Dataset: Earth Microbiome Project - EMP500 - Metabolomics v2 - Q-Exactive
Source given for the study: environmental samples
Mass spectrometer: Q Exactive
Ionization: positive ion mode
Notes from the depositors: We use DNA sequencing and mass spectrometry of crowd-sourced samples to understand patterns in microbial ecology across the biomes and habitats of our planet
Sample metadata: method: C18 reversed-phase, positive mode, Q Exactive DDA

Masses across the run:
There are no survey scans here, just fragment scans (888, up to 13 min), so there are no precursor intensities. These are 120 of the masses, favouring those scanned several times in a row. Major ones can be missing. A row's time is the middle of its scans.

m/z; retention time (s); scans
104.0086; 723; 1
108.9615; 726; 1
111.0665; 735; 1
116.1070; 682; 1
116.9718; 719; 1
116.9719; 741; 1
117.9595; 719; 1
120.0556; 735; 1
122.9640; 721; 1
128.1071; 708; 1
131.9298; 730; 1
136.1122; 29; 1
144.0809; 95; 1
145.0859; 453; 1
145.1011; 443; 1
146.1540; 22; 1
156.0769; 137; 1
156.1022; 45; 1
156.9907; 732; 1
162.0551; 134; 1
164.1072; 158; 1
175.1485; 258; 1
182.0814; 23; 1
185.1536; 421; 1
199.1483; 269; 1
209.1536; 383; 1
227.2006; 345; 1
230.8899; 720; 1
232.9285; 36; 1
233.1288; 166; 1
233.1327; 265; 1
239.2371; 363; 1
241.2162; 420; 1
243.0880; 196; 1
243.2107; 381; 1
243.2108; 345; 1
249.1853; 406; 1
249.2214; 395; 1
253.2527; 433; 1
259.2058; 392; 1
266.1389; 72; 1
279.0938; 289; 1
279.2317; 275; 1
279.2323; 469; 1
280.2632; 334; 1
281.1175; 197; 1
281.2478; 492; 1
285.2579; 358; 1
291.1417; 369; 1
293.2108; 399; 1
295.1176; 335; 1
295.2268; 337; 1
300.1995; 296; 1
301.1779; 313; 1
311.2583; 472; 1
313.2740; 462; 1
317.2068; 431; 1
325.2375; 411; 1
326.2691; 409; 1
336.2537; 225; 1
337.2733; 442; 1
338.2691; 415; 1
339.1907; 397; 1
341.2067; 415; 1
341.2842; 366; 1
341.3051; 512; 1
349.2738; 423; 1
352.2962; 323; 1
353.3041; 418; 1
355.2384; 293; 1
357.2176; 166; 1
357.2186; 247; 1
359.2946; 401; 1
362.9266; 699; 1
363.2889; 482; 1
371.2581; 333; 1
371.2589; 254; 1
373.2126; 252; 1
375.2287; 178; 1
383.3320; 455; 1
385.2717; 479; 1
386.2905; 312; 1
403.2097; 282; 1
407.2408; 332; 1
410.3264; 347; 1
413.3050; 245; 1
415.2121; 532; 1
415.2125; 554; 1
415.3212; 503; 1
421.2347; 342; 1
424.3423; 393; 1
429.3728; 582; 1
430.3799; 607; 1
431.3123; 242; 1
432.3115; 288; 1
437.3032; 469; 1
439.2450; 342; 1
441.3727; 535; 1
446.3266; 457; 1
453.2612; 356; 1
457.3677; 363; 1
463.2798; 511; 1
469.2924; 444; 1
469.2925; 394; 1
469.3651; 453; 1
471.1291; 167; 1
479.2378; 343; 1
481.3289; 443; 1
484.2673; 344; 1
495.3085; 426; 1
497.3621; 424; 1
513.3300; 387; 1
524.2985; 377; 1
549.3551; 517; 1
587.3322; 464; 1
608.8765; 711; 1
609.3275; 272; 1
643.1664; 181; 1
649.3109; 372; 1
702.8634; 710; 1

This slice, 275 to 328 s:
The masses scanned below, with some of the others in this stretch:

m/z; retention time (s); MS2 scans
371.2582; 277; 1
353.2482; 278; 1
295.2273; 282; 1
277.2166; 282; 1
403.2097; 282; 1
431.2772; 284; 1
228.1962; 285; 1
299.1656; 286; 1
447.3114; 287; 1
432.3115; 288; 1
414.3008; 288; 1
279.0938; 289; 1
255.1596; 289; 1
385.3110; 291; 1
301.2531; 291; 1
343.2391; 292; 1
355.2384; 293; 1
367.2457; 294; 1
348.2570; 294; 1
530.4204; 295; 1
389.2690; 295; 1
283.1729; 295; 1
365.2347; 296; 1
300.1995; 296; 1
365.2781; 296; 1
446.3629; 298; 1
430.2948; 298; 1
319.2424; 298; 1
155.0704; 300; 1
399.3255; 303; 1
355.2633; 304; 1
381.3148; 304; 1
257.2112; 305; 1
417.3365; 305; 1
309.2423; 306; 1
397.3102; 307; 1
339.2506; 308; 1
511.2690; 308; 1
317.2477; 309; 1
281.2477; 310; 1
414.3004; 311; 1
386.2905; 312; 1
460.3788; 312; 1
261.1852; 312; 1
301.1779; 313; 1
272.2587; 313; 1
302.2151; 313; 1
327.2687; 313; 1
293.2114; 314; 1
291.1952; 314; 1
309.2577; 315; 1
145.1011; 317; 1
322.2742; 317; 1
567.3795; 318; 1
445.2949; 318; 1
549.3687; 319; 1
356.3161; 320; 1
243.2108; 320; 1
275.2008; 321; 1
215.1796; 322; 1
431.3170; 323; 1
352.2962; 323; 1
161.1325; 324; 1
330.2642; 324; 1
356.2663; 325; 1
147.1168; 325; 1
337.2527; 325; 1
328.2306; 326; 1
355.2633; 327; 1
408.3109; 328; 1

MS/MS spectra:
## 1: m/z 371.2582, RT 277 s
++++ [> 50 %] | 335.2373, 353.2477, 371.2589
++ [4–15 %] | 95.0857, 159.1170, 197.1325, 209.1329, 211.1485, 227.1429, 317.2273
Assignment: Ion formula C24H35O3+; adduct and structure open. Estimated probability 1.00. Likely class: Steroids and steroid derivatives.
Peaks:
95.0857 = C7H11+
159.1170 = C12H15+
197.1325 = C15H17+
209.1329 = C16H17+
211.1485 = C16H19+
227.1429 = C16H19O+
317.2273 = C24H29+ loss of 3 H2O
335.2373 = C24H31O+ loss of 2 H2O
353.2477 = C24H33O2+ loss of H2O
371.2589 = precursor

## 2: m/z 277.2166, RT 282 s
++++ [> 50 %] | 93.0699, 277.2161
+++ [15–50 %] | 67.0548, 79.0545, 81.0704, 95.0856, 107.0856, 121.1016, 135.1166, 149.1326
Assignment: Ion formula C18H29O2+; adduct and structure open. Estimated probability 1.00. Likely class: Fatty Acyls.
Peaks:
67.0548 = C5H7+
79.0545 = C6H7+
81.0704 = C6H9+
93.0699 = C7H9+
95.0856 = C7H11+
107.0856 = C8H11+
121.1016 = C9H13+
135.1166 = C10H15+
149.1326 = C11H17+
277.2161 = precursor

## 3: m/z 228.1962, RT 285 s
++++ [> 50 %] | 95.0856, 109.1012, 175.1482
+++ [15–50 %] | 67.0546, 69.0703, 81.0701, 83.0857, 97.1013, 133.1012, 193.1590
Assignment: Ion formula C13H26NO2+; adduct and structure open. Estimated probability 1.00. Likely class: Fatty Acyls.
Peaks:
67.0546 = C5H7+
69.0703 = C5H9+
81.0701 = C6H9+
83.0857 = C6H11+
95.0856 = C7H11+
97.1013 = C7H13+
109.1012 = C8H13+
133.1012 = C10H13+
175.1482 = C13H19+ loss of 2 H2O + NH3
193.1590 = C13H21O+ loss of H2O + NH3

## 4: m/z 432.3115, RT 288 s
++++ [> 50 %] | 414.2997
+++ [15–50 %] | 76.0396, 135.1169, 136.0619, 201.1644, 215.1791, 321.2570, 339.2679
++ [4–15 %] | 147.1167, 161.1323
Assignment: Ion formula C26H42NO4+; adduct and structure open. Estimated probability 1.00. Likely class: Steroids and steroid derivatives.
Peaks:
76.0396 = C2H6NO2+
135.1169 = C10H15+
147.1167 = C11H15+
161.1323 = C12H17+
201.1644 = C15H21+
215.1791 = C16H23+
321.2570 = C24H33+
339.2679 = C24H35O+ loss of C2H7NO3
414.2997 = C26H40NO3+ loss of H2O

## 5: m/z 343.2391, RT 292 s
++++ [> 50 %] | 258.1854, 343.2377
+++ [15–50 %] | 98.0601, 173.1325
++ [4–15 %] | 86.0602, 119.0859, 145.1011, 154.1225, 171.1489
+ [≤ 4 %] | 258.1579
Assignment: Small ions: 173.1325 C13H17+, 171.1489 C9H19N2O+, 154.1225 C9H16NO+, 145.1011 C11H13+, 119.0859 C9H11+, 98.0601 C5H8NO+, 86.0602 C4H8NO+. Formula candidates: C21H31N2O2+ 0.44. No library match.

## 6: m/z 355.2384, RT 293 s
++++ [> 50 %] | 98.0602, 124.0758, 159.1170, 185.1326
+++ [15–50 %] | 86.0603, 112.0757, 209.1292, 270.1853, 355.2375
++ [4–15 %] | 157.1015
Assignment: Best ion formula, uncertain: C22H31N2O2+. A better scan would help confirm this. Estimated probability 0.80.
Peaks:
86.0603 = C4H8NO+
98.0602 = C5H8NO+
112.0757 = C6H10NO+
124.0758 = C7H10NO+
157.1015 = C12H13+
159.1170 = C12H15+
185.1326 = C14H17+
209.1292 = C11H17N2O2+
270.1853 = C18H24NO+ loss of C4H7NO
355.2375 = precursor

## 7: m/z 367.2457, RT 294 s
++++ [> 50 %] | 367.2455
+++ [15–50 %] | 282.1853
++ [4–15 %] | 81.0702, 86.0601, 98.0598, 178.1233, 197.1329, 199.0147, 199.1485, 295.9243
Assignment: Ion formula C19H36NaO5+; adduct and structure open. This ion alone may not settle the call.

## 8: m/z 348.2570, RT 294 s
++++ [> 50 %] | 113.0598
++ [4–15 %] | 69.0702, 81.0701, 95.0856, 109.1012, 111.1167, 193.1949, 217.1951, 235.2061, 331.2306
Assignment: Best formula C18H37NO3S as [M+H]+; not identified further.
Peaks:
69.0702 = C5H9+
81.0701 = C6H9+
95.0856 = C7H11+
109.1012 = C8H13+
111.1167 = C8H15+
113.0598 = C6H9O2+
193.1949 = C14H25+
217.1951 = C16H25+
235.2061 = C16H27O+
331.2306 = C18H35O3S+ loss of NH3

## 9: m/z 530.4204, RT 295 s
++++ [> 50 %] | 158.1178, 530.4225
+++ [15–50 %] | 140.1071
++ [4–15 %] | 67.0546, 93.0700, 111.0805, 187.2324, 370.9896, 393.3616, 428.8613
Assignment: Best ion formula, uncertain: C33H56NO4+. Estimated probability 0.75. Likely class: Steroids and steroid derivatives.
Peaks:
67.0546 = C5H7+
93.0700 = C7H9+
111.0805 = C7H11O+
140.1071 = C8H14NO+
158.1178 = C8H16NO2+
530.4225 = precursor

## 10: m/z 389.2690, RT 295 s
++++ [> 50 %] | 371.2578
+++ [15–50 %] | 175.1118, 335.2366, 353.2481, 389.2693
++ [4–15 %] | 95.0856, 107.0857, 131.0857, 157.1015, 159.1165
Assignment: Ion formula C24H37O4+; adduct and structure open. Estimated probability 1.00. Likely class: Steroids and steroid derivatives.
Possible structures (probability):
3beta-Hydroxy-7-oxochol-5-en-24-oic Acid, CC(CCC(=O)O)C1CCC2C3C(=O)C=C4CC(O)CCC4(C)C3CCC12C as [M+H]+ 20%
3beta-Hydroxy-11-oxo-5beta-chol-8-en-24-oic Acid, CC(CCC(=O)O)C1CCC2C3=C(C(=O)CC21C)C1(C)CCC(O)CC1CC3 as [M+H]+ 13%
3,6-Diketocholanic acid, CC(CCC(=O)O)C1CCC2C3CC(=O)C4CC(=O)CCC4(C)C3CCC12C as [M+H]+ 9%
CC(CCC(=O)O)C1CCC2C3C(=O)C(O)C4CC(O)CCC4(C)C3CCC12C as [M+H-H2O]+ 5%
3alpha-Hydroxy-15-oxo-5beta-chol-8-en-24-oic Acid, CC(CCC(=O)O)C1CC(=O)C2C3=C(CCC21C)C1(C)CCC(O)CC1CC3 as [M+H]+ 4%
other 49%
Peaks:
95.0856 = C7H11+
107.0857 = C8H11+
131.0857 = C10H11+
157.1015 = C12H13+
159.1165 = C12H15+
175.1118 = C12H15O+
335.2366 = C24H31O+ loss of 3 H2O
353.2481 = C24H33O2+ loss of 2 H2O
371.2578 = C24H35O3+ loss of H2O
389.2693 = precursor

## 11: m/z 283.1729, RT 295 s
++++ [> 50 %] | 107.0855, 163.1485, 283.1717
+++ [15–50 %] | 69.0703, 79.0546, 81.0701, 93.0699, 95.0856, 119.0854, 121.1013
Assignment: Ion formula C16H27O2S+; adduct and structure open. This ion alone may not settle the call. Estimated probability 0.91.
Peaks:
69.0703 = C5H9+
79.0546 = C6H7+
81.0701 = C6H9+
93.0699 = C7H9+
95.0856 = C7H11+
107.0855 = C8H11+
119.0854 = C9H11+
121.1013 = C9H13+
163.1485 = C12H19+
283.1717 = precursor

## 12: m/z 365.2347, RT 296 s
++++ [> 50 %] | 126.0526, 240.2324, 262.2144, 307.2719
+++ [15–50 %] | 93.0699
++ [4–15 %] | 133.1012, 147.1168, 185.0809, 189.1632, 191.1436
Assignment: Small ions: 147.1168 C11H15+, 133.1012 C10H13+, 93.0699 C7H9+. Formula: undetermined. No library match.

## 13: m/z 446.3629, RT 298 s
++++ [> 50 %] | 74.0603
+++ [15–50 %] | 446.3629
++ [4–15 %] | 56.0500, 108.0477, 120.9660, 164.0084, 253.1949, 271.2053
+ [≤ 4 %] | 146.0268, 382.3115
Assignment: Ion formula C28H48NO3+; adduct and structure open. Estimated probability 0.96. Likely class: Steroids and steroid derivatives. A better scan would help confirm this.
Peaks:
271.2053 = C19H27O+
446.3629 = precursor

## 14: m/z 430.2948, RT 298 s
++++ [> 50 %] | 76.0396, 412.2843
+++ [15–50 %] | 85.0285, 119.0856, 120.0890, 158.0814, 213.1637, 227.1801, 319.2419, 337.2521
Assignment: Ion formula C26H40NO4+; adduct and structure open. Estimated probability 1.00. Likely class: Steroids and steroid derivatives.
Peaks:
76.0396 = C2H6NO2+
85.0285 = C4H5O2+
119.0856 = C9H11+
158.0814 = C7H12NO3+
213.1637 = C16H21+
227.1801 = C17H23+
319.2419 = C24H31+
337.2521 = C24H33O+ loss of C2H7NO3
412.2843 = C26H38NO3+ loss of H2O

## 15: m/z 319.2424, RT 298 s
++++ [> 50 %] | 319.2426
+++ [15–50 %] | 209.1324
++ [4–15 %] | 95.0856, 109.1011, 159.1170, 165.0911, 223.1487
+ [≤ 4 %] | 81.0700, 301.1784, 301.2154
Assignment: Best ion formula, uncertain: C24H31+. This ion alone may not settle the call. Estimated probability 0.86.
Peaks:
81.0700 = C6H9+
95.0856 = C7H11+
109.1011 = C8H13+
159.1170 = C12H15+
209.1324 = C16H17+
223.1487 = C17H19+ loss of C7H12
319.2426 = precursor

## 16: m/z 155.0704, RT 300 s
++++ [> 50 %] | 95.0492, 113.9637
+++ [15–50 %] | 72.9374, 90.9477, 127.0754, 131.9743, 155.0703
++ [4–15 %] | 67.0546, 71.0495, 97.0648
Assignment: Ion formula C8H11O3+; adduct and structure open. Much of the strong signal is not assigned to this ion.

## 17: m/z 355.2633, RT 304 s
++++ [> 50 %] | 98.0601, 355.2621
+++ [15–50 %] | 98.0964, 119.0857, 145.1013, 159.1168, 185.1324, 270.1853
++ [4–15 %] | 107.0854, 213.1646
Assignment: Ion C24H35O2+, likely [M+H-2H2O]+ of C24H38O4; structure open. Estimated probability 0.71. Likely class: Steroids and steroid derivatives.
Possible structures for C24H38O4 [M+H-2H2O]+ (probability):
Apocholic acid, CC(CCC(=O)O)C1CCC2=C3CCC4CC(O)CCC4(C)C3CC(O)C21C 10%
7alpha,12alpha-Dihydroxy-5beta-chol-3-en-24-oic Acid, CC(CCC(=O)O)C1CCC2C3C(O)CC4C=CCCC4(C)C3CC(O)C12C 7%
7alpha-hydroxy-3-oxo-5beta-cholan-24-oate, CC(CCC(=O)O)C1CCC2C3C(O)CC4CC(=O)CCC4(C)C3CCC12C 5%
other 78%
Peaks:
107.0854 = C8H11+
119.0857 = C9H11+
145.1013 = C11H13+
159.1168 = C12H15+
185.1324 = C14H17+
213.1646 = C16H21+
355.2621 = precursor

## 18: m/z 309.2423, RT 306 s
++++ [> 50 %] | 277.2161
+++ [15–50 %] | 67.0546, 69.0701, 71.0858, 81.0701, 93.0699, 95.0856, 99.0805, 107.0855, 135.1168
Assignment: A weak lead: FA 18:3;O methyl ester, C19H32O3, [M+H]+. Estimated probability 0.62.
Peaks:
67.0546 = C5H7+
69.0701 = C5H9+
71.0858 = C5H11+
81.0701 = C6H9+
93.0699 = C7H9+
95.0856 = C7H11+
99.0805 = C6H11O+
107.0855 = C8H11+
135.1168 = C10H15+
277.2161 = C18H29O2+ loss of CH4O

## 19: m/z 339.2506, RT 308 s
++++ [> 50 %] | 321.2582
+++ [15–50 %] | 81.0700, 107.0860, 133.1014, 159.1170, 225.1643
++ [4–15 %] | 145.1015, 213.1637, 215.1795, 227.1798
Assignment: Best ion formula, uncertain: C18H36NaO4+. The call may need more than this one scan. Estimated probability 0.50.
Possible structures for C18H36O4 [M+Na]+ (probability):
9,10-Dihydroxystearic acid, CCCCCCCCC(O)C(O)CCCCCCCC(=O)O 10%
other 90%
Peaks:
81.0700 = C6H9+
107.0860 = C8H11+
133.1014 = C10H13+
145.1015 = C11H13+
159.1170 = C12H15+
215.1795 = C16H23+

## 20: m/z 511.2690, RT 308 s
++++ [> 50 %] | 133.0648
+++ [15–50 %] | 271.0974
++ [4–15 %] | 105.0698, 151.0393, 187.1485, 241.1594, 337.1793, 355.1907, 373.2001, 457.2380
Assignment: Formula candidates: C30H39O7+ 0.79. Under C30H39O7+: peaks explained: 457.2380 C30H33O4+, 373.2001 C22H29O5+, 355.1907 C22H27O4+, 337.1793 C22H25O3+, 271.0974 C16H15O4+, 241.1594 C17H21O+, 187.1485 C14H19+, 151.0393 C8H7O3+, 133.0648 C9H9O+, 105.0698 C8H9+. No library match.

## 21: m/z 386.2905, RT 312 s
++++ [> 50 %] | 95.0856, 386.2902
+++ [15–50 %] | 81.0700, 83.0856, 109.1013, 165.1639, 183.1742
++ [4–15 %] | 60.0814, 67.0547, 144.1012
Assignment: Ion C21H40NO5+, likely [M+H]+ of C21H39NO5; structure open. Estimated probability 0.81.
Peaks:
60.0814 = C3H10N+
67.0547 = C5H7+
81.0700 = C6H9+
83.0856 = C6H11+
95.0856 = C7H11+
109.1013 = C8H13+
144.1012 = C7H14NO2+
165.1639 = C12H21+
183.1742 = C12H23O+
386.2902 = precursor

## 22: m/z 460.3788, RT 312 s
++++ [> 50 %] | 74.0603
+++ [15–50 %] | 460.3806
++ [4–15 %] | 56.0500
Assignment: Best ion formula, uncertain: C29H50NO3+. Estimated probability 0.84.
Peaks:
56.0500 = C3H6N+
74.0603 = C3H8NO+
460.3806 = precursor

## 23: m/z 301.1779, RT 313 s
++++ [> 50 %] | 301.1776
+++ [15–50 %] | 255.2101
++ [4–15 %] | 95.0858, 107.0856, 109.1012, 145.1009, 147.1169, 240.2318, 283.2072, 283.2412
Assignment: Best ion formula, uncertain: C17H26NaO3+. This ion alone may not settle the call. Estimated probability 0.86.
Peaks:
95.0858 = C7H11+
107.0856 = C8H11+
109.1012 = C8H13+
145.1009 = C11H13+
147.1169 = C11H15+
301.1776 = precursor

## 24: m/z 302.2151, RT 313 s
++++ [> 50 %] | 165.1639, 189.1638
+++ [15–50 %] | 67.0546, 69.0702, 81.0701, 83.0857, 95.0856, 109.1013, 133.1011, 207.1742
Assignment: Best ion formula, uncertain: C16H32NO2S+. Estimated probability 0.81.
Peaks:
67.0546 = C5H7+
69.0702 = C5H9+
81.0701 = C6H9+
83.0857 = C6H11+
95.0856 = C7H11+
109.1013 = C8H13+
133.1011 = C10H13+
165.1639 = C12H21+
189.1638 = C14H21+
207.1742 = C14H23O+

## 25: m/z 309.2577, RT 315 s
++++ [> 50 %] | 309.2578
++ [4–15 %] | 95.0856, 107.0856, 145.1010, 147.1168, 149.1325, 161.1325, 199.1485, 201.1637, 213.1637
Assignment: Ion formula C23H33+; adduct and structure open. This ion alone may not settle the call. Estimated probability 0.97.
Peaks:
95.0856 = C7H11+
107.0856 = C8H11+
145.1010 = C11H13+
147.1168 = C11H15+
149.1325 = C11H17+
161.1325 = C12H17+
199.1485 = C15H19+
201.1637 = C15H21+
213.1637 = C16H21+ loss of C7H12
309.2578 = precursor

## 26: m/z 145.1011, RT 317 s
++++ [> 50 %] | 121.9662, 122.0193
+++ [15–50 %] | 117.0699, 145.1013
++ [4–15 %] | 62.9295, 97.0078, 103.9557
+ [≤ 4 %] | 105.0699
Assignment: Ion formula C11H13+; adduct and structure open. A better scan would help confirm this. Much of the strong signal is not assigned to this ion.

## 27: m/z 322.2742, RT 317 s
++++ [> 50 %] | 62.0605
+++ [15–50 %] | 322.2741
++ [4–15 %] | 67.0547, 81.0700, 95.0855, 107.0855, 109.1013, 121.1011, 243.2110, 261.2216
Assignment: A weak lead: NAE 18:3, C20H35NO2, [M+H]+. Estimated probability 0.96.
Peaks:
62.0605 = C2H8NO+
67.0547 = C5H7+
81.0700 = C6H9+
95.0855 = C7H11+
107.0855 = C8H11+
109.1013 = C8H13+
121.1011 = C9H13+
243.2110 = C18H27+
261.2216 = C18H29O+ loss of C2H7NO
322.2741 = precursor

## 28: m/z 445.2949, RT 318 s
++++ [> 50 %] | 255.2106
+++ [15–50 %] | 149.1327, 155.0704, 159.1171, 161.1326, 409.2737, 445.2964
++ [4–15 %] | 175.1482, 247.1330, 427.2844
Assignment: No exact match. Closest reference: a known compound, CC(C(=O)Oc1coc(CO)cc1=O)C1CCC2C3C(O)CC4CC(O)CCC4(C)C3CCC12C ([M+H]+ 489.2847), shifted by -43.9898 (-CO2). Ion C27H41O5+, neutral C27H40O5. The scaffold is a hypothesis.
Peaks:
149.1327 = C11H17+
159.1171 = C12H15+
161.1326 = C12H17+
175.1482 = C13H19+
247.1330 = C15H19O3+
255.2106 = C19H27+
409.2737 = C27H37O3+ loss of 2 H2O
427.2844 = C27H39O4+ loss of H2O
445.2964 = precursor

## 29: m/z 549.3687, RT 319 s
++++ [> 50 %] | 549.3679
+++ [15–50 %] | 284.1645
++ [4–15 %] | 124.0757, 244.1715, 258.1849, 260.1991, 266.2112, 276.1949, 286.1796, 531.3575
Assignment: Best ion formula, uncertain: C34H49N2O4+. Estimated probability 0.65.
Peaks:
124.0757 = C7H10NO+
258.1849 = C17H24NO+
266.2112 = C16H28NO2+
284.1645 = C18H22NO2+
286.1796 = C18H24NO2+
531.3575 = C34H47N2O3+ loss of H2O
549.3679 = precursor

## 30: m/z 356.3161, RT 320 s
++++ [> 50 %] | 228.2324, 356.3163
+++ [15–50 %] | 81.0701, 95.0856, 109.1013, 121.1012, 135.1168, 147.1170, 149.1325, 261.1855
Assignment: Best ion formula, uncertain: C21H42NO3+. Estimated probability 0.80.
Peaks:
81.0701 = C6H9+
95.0856 = C7H11+
109.1013 = C8H13+
121.1012 = C9H13+
135.1168 = C10H15+
147.1170 = C11H15+
149.1325 = C11H17+
228.2324 = C14H30NO+
356.3163 = precursor

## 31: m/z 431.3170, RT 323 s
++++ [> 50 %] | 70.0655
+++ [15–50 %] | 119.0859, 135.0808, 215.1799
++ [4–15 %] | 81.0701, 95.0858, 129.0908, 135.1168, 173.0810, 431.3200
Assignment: Small ions: 173.0810 C8H13O4+, 135.1168 C10H15+, 135.0808 C9H11O+, 129.0908 C7H13O2+, 119.0859 C9H11+, 95.0858 C7H11+, 81.0701 C6H9+, 70.0655 C4H8N+. Often a marker: 70.0655 (proline immonium); isomers are possible. Formula: undetermined. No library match.

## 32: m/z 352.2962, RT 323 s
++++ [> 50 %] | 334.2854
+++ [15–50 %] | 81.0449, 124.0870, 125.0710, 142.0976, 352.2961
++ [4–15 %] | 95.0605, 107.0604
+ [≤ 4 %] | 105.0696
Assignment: Ion C20H38N3O2+, likely [M+H]+ of C20H37N3O2; structure open. Estimated probability 0.99. Likely class: Fatty Acyls.
Possible structures for C20H37N3O2 [M+H]+ (probability):
CCCCCCCCCCCCCC(=O)NC(CO)Cc1cnc[nH]1 (in silico) 21%
other 79%
Peaks:
81.0449 = C4H5N2+
95.0605 = C5H7N2+
107.0604 = C6H7N2+
124.0870 = C6H10N3+
125.0710 = C6H9N2O+
142.0976 = C6H12N3O+
334.2854 = C20H36N3O+ loss of H2O
352.2961 = precursor

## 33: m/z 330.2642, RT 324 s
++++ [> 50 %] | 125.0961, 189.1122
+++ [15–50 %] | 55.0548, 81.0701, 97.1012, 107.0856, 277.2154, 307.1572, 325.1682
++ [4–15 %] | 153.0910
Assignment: Ion C18H36NO4+, likely [M+NH4]+ of C18H32O4; structure open. Estimated probability 0.72. Likely class: Fatty Acyls.
Possible structures for C18H32O4 [M+NH4]+ (probability):
9-[(Z)-non-2-enoxy]-9-oxononanoic acid, CCCCCCC=CCOC(=O)CCCCCCCC(=O)O 49%
other 51%
Peaks:
55.0548 = C4H7+
81.0701 = C6H9+
97.1012 = C7H13+
107.0856 = C8H11+
125.0961 = C8H13O+
153.0910 = C9H13O2+
189.1122 = C9H17O4+

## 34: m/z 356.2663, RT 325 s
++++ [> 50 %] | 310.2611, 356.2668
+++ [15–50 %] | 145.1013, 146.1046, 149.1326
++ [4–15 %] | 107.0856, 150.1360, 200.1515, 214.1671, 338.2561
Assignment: Ion formula C24H35O2+; adduct and structure open. The selected precursor is its M+1 isotope peak.

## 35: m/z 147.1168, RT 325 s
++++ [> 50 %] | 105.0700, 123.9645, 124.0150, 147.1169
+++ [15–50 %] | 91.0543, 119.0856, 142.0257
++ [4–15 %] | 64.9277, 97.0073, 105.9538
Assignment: Best ion formula, uncertain: C11H15+.

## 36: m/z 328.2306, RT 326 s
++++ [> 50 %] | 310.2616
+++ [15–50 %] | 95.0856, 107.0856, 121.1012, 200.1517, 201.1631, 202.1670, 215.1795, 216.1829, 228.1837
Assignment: Ion formula C18H34NO2S+; adduct and structure open. A better scan would help confirm this.

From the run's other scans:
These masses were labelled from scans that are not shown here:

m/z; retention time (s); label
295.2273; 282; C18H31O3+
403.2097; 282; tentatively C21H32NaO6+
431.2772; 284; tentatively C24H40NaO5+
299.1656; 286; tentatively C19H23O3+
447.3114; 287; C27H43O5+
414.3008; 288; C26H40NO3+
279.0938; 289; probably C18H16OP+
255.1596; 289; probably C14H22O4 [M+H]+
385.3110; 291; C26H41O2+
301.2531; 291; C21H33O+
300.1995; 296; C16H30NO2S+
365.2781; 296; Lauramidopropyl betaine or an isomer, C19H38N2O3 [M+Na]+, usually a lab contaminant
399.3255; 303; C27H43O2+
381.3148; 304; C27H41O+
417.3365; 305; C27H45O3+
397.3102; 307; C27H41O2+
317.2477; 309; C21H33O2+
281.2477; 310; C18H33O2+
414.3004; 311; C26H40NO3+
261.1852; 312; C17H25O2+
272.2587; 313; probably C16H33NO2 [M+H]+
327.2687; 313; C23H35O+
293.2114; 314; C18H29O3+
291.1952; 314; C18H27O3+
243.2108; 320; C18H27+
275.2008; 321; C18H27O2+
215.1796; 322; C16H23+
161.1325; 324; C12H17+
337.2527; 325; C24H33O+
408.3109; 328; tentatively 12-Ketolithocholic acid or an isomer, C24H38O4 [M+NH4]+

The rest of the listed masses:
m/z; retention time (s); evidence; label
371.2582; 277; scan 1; C24H35O3+
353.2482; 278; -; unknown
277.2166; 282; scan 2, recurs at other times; C18H29O2+ (perhaps background, or a peak's tail)
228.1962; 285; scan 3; C13H26NO2+
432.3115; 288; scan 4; C26H42NO4+
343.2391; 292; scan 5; unknown
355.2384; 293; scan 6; tentatively C22H31N2O2+
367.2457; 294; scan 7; probably C19H36NaO5+
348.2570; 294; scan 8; probably C18H37NO3S [M+H]+
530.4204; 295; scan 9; tentatively C33H56NO4+
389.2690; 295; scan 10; C24H37O4+
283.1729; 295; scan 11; probably C16H27O2S+
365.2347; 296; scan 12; unknown
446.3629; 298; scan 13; probably C28H48NO3+
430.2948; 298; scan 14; C26H40NO4+
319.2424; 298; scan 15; tentatively C24H31+
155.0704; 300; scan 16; probably C8H11O3+ (the spectrum may be mixed)
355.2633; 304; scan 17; probably C24H38O4 [M+H-2H2O]+
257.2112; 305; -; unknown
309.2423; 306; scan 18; tentatively FA 18:3;O methyl ester, C19H32O3 [M+H]+
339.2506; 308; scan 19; tentatively C18H36NaO4+
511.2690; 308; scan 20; unknown
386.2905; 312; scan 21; probably C21H39NO5 [M+H]+
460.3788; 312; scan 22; tentatively C29H50NO3+
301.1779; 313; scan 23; tentatively C17H26NaO3+
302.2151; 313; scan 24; tentatively C16H32NO2S+
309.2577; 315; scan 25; probably C23H33+
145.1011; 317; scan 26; probably C11H13+ (the spectrum may be mixed)
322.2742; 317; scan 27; tentatively NAE 18:3, C20H35NO2 [M+H]+
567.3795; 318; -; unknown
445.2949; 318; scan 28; probably C27H40O5 [M+H]+
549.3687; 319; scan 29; tentatively C34H49N2O4+
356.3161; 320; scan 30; tentatively C21H42NO3+
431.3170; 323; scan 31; unknown
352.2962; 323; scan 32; probably C20H37N3O2 [M+H]+
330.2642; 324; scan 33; probably C18H32O4 [M+NH4]+
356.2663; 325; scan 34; perhaps an isotope peak of C24H35O2+
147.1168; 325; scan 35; tentatively C11H15+
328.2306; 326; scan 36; probably C18H34NO2S+
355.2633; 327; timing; probably [M+H-2H2O]+ of the molecule that gives 408.3109 (tentatively 12-Ketolithocholic acid or an isomer)

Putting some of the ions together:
- At 328 s, 2 masses probably come from one molecule, tentatively 12-Ketolithocholic acid or an isomer (C24H38O4): 408.3109 [M+NH4]+ and 355.2633 [M+H-2H2O]+.